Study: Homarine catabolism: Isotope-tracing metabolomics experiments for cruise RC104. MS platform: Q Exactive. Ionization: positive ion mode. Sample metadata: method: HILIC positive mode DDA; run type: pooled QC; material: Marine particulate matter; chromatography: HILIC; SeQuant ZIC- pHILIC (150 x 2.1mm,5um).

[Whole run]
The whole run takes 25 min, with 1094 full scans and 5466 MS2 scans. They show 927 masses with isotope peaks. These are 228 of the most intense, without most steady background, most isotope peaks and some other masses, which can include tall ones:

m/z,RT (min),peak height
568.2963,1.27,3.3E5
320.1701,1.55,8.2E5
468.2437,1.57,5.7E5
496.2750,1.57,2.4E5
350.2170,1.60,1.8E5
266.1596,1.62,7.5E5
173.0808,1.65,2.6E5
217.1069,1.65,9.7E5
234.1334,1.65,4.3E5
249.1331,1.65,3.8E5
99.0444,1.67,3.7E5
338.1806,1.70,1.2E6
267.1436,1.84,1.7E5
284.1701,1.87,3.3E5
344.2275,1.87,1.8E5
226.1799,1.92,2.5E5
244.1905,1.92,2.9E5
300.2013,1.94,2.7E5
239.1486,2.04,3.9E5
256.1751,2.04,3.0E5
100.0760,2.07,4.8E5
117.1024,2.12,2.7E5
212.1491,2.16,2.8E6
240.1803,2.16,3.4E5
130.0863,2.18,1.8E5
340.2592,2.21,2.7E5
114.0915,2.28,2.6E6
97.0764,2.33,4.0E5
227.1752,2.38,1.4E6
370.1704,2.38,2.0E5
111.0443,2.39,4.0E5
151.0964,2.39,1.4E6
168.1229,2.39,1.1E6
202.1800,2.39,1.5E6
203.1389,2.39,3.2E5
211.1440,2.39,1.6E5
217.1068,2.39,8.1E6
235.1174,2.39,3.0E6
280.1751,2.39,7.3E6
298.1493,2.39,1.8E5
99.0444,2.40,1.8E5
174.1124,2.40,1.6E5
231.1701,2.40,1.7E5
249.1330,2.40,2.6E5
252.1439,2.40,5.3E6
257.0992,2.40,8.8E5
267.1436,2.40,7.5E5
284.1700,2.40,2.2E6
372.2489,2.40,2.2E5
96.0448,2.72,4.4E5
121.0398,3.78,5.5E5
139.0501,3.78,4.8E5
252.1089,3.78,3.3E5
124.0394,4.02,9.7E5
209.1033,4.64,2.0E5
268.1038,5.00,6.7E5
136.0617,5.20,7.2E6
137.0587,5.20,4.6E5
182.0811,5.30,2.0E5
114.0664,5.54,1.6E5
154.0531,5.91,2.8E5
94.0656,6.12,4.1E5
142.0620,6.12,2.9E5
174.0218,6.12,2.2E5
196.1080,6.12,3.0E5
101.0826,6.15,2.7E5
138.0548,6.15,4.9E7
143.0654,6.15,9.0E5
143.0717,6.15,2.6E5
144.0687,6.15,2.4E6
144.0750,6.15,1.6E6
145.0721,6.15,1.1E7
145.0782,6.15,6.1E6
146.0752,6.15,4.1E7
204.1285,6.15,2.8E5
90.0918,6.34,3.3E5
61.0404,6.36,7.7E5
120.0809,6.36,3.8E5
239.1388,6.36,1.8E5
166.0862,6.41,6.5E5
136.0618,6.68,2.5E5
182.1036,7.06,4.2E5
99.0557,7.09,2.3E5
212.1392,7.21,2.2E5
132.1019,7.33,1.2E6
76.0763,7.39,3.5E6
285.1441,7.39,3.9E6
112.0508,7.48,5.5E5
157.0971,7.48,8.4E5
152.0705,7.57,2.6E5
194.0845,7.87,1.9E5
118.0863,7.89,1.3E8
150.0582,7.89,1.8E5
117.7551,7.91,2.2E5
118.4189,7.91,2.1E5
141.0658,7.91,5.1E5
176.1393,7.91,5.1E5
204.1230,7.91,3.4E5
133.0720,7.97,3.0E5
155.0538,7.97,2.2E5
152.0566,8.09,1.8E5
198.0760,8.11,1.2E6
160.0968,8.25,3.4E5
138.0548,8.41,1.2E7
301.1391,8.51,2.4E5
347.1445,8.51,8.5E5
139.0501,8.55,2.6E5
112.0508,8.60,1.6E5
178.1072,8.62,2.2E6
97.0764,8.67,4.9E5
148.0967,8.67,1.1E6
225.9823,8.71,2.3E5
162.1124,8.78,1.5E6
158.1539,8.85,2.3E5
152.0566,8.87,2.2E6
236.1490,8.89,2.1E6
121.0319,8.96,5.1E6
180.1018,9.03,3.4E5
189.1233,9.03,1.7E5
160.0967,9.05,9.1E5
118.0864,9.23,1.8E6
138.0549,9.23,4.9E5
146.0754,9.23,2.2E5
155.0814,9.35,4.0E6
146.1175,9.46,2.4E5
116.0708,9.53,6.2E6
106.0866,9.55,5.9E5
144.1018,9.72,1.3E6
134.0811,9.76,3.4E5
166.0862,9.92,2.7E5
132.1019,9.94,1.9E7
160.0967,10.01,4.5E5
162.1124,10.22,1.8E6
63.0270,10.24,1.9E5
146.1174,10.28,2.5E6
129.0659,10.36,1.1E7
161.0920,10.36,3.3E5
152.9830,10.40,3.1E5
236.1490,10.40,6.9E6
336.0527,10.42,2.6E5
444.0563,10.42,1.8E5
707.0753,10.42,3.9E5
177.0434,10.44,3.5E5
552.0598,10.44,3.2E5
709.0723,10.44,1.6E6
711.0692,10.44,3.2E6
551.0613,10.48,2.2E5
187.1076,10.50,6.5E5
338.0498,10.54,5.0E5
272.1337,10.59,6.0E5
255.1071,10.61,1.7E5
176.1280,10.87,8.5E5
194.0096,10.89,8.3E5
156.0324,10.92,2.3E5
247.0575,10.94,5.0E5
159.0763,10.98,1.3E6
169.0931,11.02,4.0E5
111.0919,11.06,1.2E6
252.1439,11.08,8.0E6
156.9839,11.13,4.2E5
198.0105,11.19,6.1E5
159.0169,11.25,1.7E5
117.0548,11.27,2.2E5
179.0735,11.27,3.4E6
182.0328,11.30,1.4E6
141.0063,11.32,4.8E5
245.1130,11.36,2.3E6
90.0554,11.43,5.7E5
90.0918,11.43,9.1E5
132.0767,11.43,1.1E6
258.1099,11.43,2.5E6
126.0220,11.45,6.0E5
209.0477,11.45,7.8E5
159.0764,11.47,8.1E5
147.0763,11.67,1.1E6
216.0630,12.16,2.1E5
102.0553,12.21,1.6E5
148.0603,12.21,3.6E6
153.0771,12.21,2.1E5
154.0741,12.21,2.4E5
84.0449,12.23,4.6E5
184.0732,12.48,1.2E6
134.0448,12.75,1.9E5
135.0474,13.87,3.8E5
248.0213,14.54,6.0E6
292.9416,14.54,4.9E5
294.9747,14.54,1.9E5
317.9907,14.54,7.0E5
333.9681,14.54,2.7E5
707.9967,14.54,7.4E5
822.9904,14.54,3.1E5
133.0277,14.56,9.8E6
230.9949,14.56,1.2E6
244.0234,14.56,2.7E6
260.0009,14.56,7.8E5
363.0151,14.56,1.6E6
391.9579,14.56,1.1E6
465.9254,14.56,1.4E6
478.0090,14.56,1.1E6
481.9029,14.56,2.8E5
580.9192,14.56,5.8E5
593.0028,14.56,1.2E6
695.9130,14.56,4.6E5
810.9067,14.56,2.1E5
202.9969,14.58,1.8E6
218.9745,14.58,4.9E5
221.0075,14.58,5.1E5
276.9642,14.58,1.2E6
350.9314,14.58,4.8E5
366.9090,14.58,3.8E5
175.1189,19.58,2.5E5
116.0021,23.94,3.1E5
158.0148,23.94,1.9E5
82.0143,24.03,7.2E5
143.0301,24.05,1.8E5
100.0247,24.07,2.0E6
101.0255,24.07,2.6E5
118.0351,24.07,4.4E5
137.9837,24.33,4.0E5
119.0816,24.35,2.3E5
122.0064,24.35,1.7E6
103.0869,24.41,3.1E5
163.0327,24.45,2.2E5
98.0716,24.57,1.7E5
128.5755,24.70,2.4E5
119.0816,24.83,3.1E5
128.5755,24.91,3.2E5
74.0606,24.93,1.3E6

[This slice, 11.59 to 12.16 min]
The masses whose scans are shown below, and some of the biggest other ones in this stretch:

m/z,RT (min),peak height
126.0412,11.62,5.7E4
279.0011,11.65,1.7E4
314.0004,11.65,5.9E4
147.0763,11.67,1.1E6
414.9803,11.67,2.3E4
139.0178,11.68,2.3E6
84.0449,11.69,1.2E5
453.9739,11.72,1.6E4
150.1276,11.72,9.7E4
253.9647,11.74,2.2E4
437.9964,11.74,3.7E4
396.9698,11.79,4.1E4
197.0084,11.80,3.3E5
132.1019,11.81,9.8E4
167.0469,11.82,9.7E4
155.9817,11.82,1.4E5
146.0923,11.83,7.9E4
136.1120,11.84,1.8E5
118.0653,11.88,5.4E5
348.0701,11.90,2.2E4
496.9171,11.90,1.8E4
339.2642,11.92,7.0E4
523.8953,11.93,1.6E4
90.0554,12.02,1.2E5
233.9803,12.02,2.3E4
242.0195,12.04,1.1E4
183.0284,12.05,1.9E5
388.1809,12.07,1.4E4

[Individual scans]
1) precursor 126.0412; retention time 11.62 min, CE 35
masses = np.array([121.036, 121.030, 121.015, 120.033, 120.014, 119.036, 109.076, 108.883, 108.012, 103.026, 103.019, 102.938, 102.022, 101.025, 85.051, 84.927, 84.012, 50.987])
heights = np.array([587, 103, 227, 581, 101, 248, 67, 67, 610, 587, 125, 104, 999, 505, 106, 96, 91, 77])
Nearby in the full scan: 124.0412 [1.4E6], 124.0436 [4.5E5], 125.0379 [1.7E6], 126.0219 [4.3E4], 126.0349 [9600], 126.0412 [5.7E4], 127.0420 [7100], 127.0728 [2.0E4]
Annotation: No formula scored well. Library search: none.

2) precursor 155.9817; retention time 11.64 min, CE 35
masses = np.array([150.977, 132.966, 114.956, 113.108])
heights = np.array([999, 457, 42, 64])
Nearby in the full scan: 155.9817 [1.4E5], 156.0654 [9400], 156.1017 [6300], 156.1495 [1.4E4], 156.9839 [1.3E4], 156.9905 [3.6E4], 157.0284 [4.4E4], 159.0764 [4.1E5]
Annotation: Reads as inorganic or metal-containing ion.

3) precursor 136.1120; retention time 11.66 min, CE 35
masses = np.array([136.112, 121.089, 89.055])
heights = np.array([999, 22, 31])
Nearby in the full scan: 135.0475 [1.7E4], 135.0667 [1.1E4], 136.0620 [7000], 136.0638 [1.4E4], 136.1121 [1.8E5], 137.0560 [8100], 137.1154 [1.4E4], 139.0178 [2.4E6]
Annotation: Ion formula probably C9H14N+.

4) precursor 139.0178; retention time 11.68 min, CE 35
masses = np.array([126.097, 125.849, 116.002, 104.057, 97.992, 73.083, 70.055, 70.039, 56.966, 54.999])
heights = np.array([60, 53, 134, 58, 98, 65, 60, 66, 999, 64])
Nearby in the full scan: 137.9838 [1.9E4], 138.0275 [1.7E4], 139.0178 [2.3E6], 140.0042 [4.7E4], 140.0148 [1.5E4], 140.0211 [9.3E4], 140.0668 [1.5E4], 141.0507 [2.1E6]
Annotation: Reads as inorganic or metal-containing ion. A better scan would help confirm this.

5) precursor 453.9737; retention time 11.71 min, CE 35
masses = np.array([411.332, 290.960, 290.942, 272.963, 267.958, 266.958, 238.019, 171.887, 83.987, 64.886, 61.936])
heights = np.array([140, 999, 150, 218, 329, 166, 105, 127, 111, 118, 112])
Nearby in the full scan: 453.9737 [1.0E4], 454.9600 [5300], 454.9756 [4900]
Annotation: Reads as inorganic or metal-containing ion.

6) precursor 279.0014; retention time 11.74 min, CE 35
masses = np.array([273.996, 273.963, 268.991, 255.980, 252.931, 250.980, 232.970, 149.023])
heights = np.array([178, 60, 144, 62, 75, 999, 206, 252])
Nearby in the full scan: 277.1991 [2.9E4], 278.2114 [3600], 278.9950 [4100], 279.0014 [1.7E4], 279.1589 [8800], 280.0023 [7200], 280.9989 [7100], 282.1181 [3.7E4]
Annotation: Reads as inorganic or metal-containing ion.

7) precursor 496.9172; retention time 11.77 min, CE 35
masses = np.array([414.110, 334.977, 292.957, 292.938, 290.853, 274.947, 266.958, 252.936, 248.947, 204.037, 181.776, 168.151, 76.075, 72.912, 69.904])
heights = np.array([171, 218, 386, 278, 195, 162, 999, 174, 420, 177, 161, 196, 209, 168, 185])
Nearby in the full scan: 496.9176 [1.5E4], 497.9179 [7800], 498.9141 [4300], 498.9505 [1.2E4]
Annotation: Reads as inorganic or metal-containing ion.

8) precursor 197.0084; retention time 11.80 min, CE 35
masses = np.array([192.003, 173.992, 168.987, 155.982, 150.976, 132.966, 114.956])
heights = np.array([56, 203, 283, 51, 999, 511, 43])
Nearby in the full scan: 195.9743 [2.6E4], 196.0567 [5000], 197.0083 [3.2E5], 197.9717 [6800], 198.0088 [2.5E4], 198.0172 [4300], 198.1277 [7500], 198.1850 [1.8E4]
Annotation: Reads as inorganic or metal-containing ion.

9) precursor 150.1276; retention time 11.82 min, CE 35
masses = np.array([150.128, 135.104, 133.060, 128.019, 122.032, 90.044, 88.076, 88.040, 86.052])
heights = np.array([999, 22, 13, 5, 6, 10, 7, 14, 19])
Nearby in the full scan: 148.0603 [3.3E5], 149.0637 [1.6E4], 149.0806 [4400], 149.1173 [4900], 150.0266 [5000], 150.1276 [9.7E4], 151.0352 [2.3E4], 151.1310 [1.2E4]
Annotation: Ion formula probably C10H16N+.

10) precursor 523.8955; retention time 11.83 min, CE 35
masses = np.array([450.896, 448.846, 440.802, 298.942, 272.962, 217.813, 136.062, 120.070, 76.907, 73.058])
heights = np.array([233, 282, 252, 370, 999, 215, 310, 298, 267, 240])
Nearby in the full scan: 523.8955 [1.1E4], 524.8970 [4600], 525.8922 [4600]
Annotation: Reads as inorganic or metal-containing ion.

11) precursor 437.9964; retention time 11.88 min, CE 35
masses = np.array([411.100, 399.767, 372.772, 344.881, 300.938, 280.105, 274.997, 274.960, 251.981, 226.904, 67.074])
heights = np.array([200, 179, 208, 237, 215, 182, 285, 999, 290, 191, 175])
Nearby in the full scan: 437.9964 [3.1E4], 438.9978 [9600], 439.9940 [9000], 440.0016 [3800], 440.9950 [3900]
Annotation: Reads as inorganic or metal-containing ion.

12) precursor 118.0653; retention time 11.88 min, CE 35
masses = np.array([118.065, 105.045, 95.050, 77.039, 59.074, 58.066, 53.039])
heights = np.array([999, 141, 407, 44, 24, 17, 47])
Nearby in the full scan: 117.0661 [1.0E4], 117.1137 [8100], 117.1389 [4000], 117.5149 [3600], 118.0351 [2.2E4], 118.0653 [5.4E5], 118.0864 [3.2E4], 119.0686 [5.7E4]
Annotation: Ion formula probably C8H8N+.

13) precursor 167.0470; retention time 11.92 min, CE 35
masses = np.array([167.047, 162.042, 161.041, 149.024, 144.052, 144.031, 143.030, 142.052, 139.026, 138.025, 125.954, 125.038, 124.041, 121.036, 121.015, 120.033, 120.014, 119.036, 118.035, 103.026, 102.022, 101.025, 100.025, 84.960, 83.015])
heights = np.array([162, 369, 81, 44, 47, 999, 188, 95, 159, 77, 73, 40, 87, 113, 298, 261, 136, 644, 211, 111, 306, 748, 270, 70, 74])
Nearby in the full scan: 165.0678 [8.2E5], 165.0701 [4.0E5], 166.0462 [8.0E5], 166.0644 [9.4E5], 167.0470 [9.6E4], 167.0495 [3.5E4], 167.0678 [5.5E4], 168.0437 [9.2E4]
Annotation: No formula scored well. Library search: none. The spectrum may be mixed.

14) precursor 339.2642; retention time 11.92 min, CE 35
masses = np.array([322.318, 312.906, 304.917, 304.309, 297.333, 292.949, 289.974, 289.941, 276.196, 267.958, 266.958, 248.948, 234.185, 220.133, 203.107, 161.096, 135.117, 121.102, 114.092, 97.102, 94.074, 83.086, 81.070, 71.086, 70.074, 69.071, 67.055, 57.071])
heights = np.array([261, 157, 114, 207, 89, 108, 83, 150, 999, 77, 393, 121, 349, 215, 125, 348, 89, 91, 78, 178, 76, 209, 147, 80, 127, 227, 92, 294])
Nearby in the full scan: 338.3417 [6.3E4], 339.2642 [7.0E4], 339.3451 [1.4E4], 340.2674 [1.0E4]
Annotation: Ion formula probably C19H35N2O3+.
Fragment ions:
- 276.196: C17H26NO2+
- 234.185: C15H24NO+ loss of C4H11NO2
- 161.096: C11H13O+
- 135.117: C10H15+
- 121.102: C9H13+
- 114.092: C6H12NO+
- 97.102: C7H13+
- 83.086: C6H11+
- 81.070: C6H9+
- 71.086: C5H11+
- 69.071: C5H9+
- 67.055: C5H7+
- 57.071: C4H9+

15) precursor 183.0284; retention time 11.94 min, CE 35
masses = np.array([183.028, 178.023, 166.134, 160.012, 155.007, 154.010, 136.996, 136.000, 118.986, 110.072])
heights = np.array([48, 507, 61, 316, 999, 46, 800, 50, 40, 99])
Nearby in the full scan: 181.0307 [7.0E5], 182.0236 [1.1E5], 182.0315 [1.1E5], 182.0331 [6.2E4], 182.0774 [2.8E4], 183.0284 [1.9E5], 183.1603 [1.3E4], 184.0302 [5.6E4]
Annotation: No formula scored well. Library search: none.

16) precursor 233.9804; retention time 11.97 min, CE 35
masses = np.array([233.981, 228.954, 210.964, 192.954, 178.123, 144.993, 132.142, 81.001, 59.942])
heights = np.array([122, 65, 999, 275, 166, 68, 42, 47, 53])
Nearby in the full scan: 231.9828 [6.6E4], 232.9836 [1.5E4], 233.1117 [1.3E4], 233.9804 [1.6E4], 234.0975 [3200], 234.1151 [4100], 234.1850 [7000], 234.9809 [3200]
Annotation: Reads as inorganic or metal-containing ion.

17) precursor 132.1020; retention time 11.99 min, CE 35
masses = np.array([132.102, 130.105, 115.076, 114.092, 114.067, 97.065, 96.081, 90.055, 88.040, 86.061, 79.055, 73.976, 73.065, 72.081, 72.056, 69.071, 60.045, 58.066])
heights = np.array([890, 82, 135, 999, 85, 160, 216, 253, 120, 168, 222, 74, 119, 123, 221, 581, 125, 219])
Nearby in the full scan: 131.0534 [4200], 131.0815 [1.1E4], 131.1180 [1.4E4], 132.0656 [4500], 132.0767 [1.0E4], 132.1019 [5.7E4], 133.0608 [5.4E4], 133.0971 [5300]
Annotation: Tentatively Aminocaproic acid, NCCCCCC(=O)O or a related isomer (C6H13NO2, [M+H]+). Likely class: Fatty Acyls.
Fragment ions:
- 132.102: precursor
- 115.076: C6H11O2+ loss of NH3
- 114.092: C6H12NO+ loss of H2O
- 97.065: C6H9O+ loss of H2O + NH3
- 96.081: C6H10N+ loss of 2 H2O
- 90.055: C3H8NO2+ loss of C3H6
- 88.040: C3H6NO2+ loss of C3H8
- 86.061: C4H8NO+ loss of C2H6O
- 79.055: C6H7+ loss of 2 H2O + NH3
- 73.065: C4H9O+ loss of C2H5NO
- 72.081: C4H10N+ loss of C2H4O2
- 69.071: C5H9+ loss of CH5NO2
- 60.045: C2H6NO+ loss of C4H8O
- 58.066: C3H8N+ loss of C3H6O2
Ranked candidates for C6H13NO2 [M+H]+:
- Aminocaproic acid, NCCCCCC(=O)O (0.45)
- 5-amino-3-methylpentanoic acid, CC(CCN)CC(=O)O (0.04)
- something else (0.51)

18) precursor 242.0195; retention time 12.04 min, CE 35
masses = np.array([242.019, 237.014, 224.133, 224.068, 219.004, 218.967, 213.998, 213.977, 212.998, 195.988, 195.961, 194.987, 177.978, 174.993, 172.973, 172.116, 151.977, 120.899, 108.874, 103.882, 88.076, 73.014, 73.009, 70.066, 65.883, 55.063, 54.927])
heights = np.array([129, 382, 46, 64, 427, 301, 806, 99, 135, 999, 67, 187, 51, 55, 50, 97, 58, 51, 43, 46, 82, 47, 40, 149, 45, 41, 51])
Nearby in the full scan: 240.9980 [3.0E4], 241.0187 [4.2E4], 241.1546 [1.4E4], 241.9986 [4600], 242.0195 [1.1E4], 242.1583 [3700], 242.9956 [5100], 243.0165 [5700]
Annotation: No formula scored well. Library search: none. The spectrum may be mixed.

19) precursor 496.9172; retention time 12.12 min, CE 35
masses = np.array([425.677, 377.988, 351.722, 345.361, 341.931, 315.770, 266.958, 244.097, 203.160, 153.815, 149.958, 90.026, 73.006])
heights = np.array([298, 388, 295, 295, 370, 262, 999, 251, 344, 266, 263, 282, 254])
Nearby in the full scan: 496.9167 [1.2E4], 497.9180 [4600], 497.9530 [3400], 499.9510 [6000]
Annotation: Reads as inorganic or metal-containing ion.

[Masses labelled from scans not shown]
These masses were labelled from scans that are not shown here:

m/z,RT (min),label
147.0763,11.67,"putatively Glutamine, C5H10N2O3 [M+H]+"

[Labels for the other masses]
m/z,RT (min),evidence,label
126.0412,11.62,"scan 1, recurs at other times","not assigned (perhaps background, or a peak's tail)"
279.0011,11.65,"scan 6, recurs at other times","probably an inorganic or metal-containing ion (perhaps background, or a peak's tail)"
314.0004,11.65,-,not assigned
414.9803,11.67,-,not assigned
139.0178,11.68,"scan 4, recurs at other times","probably an inorganic or metal-containing ion (perhaps background, or a peak's tail)"
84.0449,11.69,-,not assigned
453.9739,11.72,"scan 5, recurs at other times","probably an inorganic or metal-containing ion (perhaps background, or a peak's tail)"
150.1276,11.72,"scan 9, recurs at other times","tentatively C10H16N+ (perhaps background, or a peak's tail)"
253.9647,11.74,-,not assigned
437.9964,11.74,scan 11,probably an inorganic or metal-containing ion
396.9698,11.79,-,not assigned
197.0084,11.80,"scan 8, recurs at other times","probably an inorganic or metal-containing ion (perhaps background, or a peak's tail)"
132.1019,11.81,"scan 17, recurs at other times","tentatively Aminocaproic acid or an isomer, C6H13NO2 [M+H]+ (perhaps background, or a peak's tail)"
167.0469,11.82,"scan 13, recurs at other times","not assigned (perhaps background, or a peak's tail)"
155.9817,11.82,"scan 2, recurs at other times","probably an inorganic or metal-containing ion (perhaps background, or a peak's tail)"
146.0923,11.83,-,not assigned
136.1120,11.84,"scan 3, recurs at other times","tentatively C9H14N+ (perhaps background, or a peak's tail)"
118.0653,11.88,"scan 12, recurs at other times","tentatively C8H8N+ (perhaps background, or a peak's tail)"
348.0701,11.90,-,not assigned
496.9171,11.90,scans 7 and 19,probably an inorganic or metal-containing ion
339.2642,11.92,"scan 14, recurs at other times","tentatively C19H35N2O3+ (perhaps background, or a peak's tail)"
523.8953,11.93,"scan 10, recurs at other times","probably an inorganic or metal-containing ion (perhaps background, or a peak's tail)"
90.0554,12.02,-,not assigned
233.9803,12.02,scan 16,probably an inorganic or metal-containing ion
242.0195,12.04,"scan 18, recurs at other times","not assigned (perhaps background, or a peak's tail)"
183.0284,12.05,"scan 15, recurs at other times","not assigned (perhaps background, or a peak's tail)"
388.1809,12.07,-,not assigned